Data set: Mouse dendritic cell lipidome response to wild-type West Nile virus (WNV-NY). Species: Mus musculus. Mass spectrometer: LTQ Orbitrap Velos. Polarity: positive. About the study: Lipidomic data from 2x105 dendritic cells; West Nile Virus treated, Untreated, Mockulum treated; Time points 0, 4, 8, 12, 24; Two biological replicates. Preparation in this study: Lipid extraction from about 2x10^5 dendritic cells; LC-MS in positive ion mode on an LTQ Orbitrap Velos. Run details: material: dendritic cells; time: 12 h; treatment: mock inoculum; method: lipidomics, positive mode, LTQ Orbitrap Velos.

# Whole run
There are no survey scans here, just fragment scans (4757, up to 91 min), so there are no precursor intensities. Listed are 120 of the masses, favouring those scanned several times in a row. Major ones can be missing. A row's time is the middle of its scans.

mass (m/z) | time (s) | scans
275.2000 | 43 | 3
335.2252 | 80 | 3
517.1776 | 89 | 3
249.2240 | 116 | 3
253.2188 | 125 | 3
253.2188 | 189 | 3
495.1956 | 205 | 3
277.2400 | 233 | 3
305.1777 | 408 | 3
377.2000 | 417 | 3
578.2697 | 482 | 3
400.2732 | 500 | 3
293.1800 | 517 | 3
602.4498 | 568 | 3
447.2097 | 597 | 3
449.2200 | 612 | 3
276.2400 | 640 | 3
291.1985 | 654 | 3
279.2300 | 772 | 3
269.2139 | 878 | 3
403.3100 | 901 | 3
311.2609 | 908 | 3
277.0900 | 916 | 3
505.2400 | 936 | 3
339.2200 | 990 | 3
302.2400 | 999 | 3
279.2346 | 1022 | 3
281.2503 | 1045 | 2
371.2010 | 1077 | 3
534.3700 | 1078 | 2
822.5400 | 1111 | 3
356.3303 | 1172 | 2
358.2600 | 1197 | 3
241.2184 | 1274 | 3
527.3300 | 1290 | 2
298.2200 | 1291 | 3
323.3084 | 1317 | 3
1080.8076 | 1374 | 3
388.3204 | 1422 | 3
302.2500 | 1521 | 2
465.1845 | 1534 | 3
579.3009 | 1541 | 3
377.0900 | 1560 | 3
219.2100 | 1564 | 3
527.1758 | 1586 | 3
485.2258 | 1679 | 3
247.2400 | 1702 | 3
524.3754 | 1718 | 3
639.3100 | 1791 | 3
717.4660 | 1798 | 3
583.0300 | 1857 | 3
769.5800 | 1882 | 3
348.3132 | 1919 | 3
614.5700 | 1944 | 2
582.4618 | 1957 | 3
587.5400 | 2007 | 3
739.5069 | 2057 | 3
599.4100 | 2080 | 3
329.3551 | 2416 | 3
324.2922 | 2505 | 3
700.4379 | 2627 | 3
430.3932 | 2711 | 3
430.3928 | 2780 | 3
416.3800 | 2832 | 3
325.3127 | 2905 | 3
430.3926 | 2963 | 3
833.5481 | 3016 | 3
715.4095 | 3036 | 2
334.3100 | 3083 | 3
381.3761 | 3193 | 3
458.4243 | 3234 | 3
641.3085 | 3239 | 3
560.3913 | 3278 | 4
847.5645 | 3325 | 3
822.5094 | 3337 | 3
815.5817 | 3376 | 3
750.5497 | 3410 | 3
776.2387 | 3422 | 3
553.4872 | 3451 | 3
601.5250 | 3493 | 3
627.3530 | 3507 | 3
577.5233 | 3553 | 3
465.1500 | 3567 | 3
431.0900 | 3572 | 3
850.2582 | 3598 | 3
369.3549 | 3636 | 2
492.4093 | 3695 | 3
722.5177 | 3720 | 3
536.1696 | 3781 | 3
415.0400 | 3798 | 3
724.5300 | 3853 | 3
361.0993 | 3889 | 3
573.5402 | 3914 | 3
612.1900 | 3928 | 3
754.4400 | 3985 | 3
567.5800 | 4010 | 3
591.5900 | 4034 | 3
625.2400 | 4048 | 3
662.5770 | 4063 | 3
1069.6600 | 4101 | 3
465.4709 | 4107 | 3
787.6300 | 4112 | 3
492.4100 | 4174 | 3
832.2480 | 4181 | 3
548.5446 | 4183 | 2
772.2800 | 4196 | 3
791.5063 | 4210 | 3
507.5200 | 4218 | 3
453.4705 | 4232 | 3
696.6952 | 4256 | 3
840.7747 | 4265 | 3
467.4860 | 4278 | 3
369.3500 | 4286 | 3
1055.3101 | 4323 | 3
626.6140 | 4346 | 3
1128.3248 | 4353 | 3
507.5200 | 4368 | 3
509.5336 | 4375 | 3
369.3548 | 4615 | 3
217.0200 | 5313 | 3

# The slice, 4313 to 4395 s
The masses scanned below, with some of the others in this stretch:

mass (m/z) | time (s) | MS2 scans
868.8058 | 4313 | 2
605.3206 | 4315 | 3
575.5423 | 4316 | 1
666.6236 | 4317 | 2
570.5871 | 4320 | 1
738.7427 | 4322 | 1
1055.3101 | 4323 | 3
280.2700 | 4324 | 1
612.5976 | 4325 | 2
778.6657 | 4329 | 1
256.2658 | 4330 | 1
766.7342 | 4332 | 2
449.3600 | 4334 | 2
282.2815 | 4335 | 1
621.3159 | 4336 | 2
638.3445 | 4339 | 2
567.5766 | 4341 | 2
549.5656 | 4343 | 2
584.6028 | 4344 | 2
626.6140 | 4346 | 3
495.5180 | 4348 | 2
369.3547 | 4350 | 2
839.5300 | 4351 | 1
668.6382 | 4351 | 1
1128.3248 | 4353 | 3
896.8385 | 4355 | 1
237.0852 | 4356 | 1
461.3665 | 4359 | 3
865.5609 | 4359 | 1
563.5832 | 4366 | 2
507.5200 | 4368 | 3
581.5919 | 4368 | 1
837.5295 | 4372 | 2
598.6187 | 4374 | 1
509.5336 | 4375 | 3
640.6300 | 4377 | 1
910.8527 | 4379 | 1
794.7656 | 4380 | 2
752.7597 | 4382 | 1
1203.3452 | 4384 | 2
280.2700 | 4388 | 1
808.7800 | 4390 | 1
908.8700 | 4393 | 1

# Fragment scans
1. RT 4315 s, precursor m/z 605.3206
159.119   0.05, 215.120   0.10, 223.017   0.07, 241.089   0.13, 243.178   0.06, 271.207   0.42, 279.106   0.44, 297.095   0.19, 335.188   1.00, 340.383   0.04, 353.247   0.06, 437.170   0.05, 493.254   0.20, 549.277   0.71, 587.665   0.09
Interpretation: Composition C33H51O6P2+; not identified further. This scan alone may not settle the call.

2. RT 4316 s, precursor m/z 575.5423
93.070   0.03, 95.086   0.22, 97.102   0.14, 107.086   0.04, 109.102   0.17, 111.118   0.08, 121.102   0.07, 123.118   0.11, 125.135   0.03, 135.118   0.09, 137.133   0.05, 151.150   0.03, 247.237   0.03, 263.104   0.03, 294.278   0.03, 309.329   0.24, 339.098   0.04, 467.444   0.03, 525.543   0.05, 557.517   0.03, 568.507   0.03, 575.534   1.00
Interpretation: Fragments with one fitting formula: 137.133 C10H17+, 135.118 C10H15+, 123.118 C9H15+, 121.102 C9H13+, 111.118 C8H15+, 109.102 C8H13+, 107.086 C8H11+, 97.102 C7H13+, 95.086 C7H11+, 93.070 C7H9+. Tentative formulas, best first: C33H71N2O5+, score 0.13.

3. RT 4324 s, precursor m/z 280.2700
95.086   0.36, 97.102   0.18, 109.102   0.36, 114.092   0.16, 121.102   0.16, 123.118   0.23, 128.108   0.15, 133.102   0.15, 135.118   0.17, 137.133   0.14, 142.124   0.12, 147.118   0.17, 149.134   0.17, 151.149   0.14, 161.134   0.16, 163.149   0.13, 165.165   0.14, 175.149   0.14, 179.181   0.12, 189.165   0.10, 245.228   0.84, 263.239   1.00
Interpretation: Unknown.

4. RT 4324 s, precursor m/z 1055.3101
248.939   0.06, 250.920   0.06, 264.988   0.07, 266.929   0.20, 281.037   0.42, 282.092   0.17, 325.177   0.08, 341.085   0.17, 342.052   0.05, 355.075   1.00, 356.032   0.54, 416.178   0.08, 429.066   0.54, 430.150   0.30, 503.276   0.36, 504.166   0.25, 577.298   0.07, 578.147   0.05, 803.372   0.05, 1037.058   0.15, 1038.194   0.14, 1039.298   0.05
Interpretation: Reads as siloxane background ion. This scan alone may not settle the call. (p = 0.92)

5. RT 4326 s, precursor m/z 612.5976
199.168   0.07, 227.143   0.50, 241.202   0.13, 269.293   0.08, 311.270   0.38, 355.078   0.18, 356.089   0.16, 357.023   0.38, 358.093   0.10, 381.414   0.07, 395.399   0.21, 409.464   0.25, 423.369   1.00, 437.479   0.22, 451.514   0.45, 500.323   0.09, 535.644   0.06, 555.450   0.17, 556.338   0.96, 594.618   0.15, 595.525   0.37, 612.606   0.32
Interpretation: Best ion formula, uncertain: C38H78NO4+. Much of the strong signal is not assigned to this ion.

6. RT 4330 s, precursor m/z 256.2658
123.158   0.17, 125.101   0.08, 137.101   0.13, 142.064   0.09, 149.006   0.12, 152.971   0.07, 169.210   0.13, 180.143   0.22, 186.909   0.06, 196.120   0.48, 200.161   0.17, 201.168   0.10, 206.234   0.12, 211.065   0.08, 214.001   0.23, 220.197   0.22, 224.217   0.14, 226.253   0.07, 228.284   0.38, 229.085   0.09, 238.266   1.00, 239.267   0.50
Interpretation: Best ion formula, uncertain: C16H34NO+. Much of the strong signal is not assigned to this ion.

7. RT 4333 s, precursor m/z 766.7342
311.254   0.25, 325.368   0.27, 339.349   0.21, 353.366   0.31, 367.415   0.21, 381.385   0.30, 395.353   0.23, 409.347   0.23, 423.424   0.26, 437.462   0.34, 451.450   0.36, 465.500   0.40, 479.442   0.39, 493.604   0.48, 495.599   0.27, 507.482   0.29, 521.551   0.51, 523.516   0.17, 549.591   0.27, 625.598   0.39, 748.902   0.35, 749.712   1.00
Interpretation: Best ion formula, uncertain: C48H96NO5+.

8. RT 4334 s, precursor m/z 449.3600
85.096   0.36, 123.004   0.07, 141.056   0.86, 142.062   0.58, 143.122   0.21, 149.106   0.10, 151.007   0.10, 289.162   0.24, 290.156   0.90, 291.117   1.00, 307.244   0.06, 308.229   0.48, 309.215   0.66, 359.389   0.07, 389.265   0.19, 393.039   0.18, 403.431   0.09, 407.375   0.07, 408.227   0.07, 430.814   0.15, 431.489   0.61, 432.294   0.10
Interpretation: Fragments with one fitting formula: 142.062 C5H8N3O2+, 141.056 C7H9O3+.

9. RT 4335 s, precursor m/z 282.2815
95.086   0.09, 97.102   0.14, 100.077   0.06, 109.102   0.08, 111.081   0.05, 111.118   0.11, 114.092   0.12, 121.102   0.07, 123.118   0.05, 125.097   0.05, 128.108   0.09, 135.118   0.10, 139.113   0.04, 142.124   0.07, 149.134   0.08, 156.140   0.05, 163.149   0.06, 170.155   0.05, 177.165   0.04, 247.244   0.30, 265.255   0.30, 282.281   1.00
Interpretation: Tentatively the lipid FA 18:1 amide (C18H35NO, [M+H]+). (p = 0.53).
Peak assignments:
95.086 C7H11+
97.102 C7H13+
100.077 C5H10NO+
109.102 C8H13+
111.081 C7H11O+
111.118 C8H15+
114.092 C6H12NO+
121.102 C9H13+
123.118 C9H15+
125.097 C8H13O+
128.108 C7H14NO+
135.118 C10H15+
139.113 C9H15O+
142.124 C8H16NO+
149.134 C11H17+
156.140 C9H18NO+
170.155 C10H20NO+
247.244 C18H31+
265.255 C18H33O+
282.281 C18H36NO+ precursor

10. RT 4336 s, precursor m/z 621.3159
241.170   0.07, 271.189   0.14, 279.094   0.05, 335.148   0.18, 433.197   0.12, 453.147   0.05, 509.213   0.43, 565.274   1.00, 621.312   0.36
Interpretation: Composition C33H51O7P2+; not identified further. This scan alone may not settle the call. Much of the strong signal is not assigned to this ion.

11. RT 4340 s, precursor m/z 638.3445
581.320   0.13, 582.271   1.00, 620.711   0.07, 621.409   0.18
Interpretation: Best ion formula, uncertain: C33H54NO7P2+. Another ion of the same compound would help confirm this.

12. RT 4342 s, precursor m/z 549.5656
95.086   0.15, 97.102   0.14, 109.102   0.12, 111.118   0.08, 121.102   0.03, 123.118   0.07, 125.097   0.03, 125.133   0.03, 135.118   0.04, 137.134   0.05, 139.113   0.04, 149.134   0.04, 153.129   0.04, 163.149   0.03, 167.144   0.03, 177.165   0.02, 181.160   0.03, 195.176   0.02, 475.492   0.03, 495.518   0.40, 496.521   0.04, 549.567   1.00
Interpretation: Tentative formulas, best first: C37H73O2+, score 0.88. Assuming C37H73O2+: fragment formulas: 495.518 C33H67O2+, 475.492 C33H63O+, 195.176 C13H23O+, 181.160 C12H21O+, 177.165 C13H21+, 167.144 C11H19O+, 163.149 C12H19+, 153.129 C10H17O+, 149.134 C11H17+, 139.113 C9H15O+, 137.134 C10H17+, 135.118 C10H15+, 125.133 C9H17+, 125.097 C8H13O+, 123.118 C9H15+, 121.102 C9H13+, 111.118 C8H15+, 109.102 C8H13+, 97.102 C7H13+, 95.086 C7H11+.

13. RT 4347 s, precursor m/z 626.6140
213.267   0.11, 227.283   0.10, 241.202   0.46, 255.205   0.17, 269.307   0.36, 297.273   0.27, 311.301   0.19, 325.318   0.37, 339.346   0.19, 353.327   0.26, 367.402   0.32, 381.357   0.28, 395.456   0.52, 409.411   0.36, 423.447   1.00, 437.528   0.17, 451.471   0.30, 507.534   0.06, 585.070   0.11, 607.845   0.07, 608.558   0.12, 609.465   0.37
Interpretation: Best ion formula, uncertain: C39H80NO4+.

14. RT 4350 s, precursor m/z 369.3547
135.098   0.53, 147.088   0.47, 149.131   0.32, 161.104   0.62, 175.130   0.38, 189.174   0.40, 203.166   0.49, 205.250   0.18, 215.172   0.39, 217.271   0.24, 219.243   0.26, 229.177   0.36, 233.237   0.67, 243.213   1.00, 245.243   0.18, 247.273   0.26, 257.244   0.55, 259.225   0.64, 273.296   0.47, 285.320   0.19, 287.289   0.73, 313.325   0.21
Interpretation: Best ion formula, uncertain: C27H45+. Much of the strong signal is not assigned to this ion.

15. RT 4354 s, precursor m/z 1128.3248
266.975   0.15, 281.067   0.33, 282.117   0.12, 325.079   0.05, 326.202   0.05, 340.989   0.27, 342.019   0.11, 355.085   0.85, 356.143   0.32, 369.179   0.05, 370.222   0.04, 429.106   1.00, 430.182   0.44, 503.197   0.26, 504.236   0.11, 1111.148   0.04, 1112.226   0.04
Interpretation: Reads as siloxane background ion. This scan alone may not settle the call. (p = 0.93)

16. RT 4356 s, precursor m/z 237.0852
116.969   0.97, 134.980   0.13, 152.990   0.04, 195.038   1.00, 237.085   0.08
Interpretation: Likely calcium adduct ion: CaC8H21O3S+. (p = 0.93)

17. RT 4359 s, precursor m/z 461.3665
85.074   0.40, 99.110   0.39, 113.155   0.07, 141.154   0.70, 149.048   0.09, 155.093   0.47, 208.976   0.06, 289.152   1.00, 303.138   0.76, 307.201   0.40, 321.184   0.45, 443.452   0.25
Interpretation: Best ion formula, uncertain: C29H49O4+. This scan alone may not settle the call. Much of the strong signal is not assigned to this ion.

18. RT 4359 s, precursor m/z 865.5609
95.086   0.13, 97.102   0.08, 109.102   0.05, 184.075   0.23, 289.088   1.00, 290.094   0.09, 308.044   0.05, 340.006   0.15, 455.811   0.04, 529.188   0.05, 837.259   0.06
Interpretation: Fragments with one fitting formula: 109.102 C8H13+, 97.102 C7H13+, 95.086 C7H11+.

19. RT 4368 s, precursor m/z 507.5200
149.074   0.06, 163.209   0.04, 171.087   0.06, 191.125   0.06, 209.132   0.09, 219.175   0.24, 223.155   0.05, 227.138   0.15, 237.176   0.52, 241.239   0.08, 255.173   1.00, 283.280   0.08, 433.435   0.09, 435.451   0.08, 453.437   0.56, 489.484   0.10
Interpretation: Best ion formula, uncertain: C34H67O2+. This scan alone may not settle the call.

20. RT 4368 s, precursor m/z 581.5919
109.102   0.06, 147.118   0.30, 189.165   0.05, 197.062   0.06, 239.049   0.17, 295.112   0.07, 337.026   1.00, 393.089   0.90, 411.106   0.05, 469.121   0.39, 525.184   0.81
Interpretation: Fragments with one fitting formula: 147.118 C11H15+, 109.102 C8H13+.

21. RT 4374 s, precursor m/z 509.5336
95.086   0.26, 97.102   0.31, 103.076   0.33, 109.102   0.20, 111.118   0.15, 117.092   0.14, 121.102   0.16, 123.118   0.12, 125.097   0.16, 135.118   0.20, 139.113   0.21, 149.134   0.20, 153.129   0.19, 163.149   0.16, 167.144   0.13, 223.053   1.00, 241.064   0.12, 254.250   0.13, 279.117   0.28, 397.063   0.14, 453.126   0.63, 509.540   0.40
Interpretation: Likely formula C34H68O2 ([M+H]+, ion C34H69O2+). (p = 0.75).
Peak assignments:
95.086 C7H11+
97.102 C7H13+
103.076 C5H11O2+
109.102 C8H13+
111.118 C8H15+
117.092 C6H13O2+
121.102 C9H13+
123.118 C9H15+
125.097 C8H13O+
135.118 C10H15+
139.113 C9H15O+
149.134 C11H17+
153.129 C10H17O+
163.149 C12H19+
167.144 C11H19O+

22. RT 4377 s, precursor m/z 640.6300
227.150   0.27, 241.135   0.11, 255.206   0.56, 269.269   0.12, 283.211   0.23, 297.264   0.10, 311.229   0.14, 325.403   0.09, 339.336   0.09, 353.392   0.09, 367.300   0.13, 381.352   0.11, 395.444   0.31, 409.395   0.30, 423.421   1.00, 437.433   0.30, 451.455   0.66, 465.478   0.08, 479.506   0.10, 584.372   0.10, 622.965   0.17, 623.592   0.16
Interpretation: Composition C40H82NO4+; not identified further.

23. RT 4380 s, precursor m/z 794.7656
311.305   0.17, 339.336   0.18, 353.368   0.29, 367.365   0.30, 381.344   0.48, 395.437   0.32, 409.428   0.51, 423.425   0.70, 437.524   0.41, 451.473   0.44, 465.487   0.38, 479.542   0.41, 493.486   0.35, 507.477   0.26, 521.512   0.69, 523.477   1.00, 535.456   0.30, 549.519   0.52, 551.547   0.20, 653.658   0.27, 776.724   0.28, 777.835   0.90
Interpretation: Best ion formula, uncertain: C50H100NO5+.

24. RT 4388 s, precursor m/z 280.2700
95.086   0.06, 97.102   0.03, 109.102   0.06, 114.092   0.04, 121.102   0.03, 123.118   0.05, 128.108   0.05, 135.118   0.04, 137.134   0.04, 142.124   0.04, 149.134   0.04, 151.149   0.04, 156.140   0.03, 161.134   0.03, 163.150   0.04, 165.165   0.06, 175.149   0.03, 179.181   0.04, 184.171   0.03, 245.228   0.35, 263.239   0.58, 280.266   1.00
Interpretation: No annotation.

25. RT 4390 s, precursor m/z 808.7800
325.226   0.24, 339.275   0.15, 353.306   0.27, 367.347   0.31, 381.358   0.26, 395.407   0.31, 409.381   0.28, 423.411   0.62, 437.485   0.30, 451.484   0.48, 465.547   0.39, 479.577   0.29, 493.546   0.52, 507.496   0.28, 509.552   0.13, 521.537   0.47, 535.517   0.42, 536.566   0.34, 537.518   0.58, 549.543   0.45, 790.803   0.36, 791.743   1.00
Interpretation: Best ion formula, uncertain: C51H102NO5+. This scan alone may not settle the call.

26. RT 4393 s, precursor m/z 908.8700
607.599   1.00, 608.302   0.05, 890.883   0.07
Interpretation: Best ion formula, uncertain: C57H114NO6+.

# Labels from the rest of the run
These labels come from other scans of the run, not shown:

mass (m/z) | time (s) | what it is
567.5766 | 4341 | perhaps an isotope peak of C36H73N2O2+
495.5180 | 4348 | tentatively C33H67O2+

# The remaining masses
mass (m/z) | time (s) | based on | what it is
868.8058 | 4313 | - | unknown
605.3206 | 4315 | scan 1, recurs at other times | probably C33H51O6P2+ (perhaps background, or a peak's tail)
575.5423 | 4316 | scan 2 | unknown
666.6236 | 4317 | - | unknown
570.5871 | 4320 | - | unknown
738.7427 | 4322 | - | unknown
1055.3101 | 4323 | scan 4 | probably a siloxane background ion
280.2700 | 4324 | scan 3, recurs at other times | unknown (perhaps background, or a peak's tail)
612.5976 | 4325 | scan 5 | tentatively C38H78NO4+ (the spectrum may be mixed)
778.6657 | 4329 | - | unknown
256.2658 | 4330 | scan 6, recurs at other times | tentatively C16H34NO+ (the spectrum may be mixed) (perhaps background, or a peak's tail)
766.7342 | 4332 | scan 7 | tentatively C48H96NO5+
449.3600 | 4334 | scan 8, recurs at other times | unknown (perhaps background, or a peak's tail)
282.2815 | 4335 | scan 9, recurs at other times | tentatively FA 18:1 amide, C18H35NO [M+H]+, usually a lab contaminant (perhaps background, or a peak's tail)
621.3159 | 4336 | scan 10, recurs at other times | probably C33H51O7P2+ (the spectrum may be mixed) (perhaps background, or a peak's tail)
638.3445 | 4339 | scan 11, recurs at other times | tentatively C33H54NO7P2+ (perhaps background, or a peak's tail)
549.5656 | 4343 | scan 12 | unknown
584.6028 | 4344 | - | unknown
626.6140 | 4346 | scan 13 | tentatively C39H80NO4+
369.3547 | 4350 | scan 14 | tentatively C27H45+ (the spectrum may be mixed)
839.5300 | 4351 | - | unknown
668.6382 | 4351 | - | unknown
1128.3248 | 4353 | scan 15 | probably a siloxane background ion
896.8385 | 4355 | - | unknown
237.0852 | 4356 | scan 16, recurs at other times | probably a calcium adduct ion (perhaps background, or a peak's tail)
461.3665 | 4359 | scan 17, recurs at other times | tentatively C29H49O4+ (the spectrum may be mixed) (perhaps background, or a peak's tail)
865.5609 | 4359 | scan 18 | unknown
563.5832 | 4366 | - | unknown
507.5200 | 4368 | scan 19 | tentatively C34H67O2+
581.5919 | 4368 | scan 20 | unknown
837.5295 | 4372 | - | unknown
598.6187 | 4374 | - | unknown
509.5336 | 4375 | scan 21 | probably C34H68O2 [M+H]+
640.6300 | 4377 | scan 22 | probably C40H82NO4+
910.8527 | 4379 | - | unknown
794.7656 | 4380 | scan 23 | tentatively C50H100NO5+
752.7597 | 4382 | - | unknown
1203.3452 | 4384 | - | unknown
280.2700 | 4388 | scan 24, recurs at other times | unknown (perhaps background, or a peak's tail)
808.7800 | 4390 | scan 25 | tentatively C51H102NO5+
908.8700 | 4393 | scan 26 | tentatively C57H114NO6+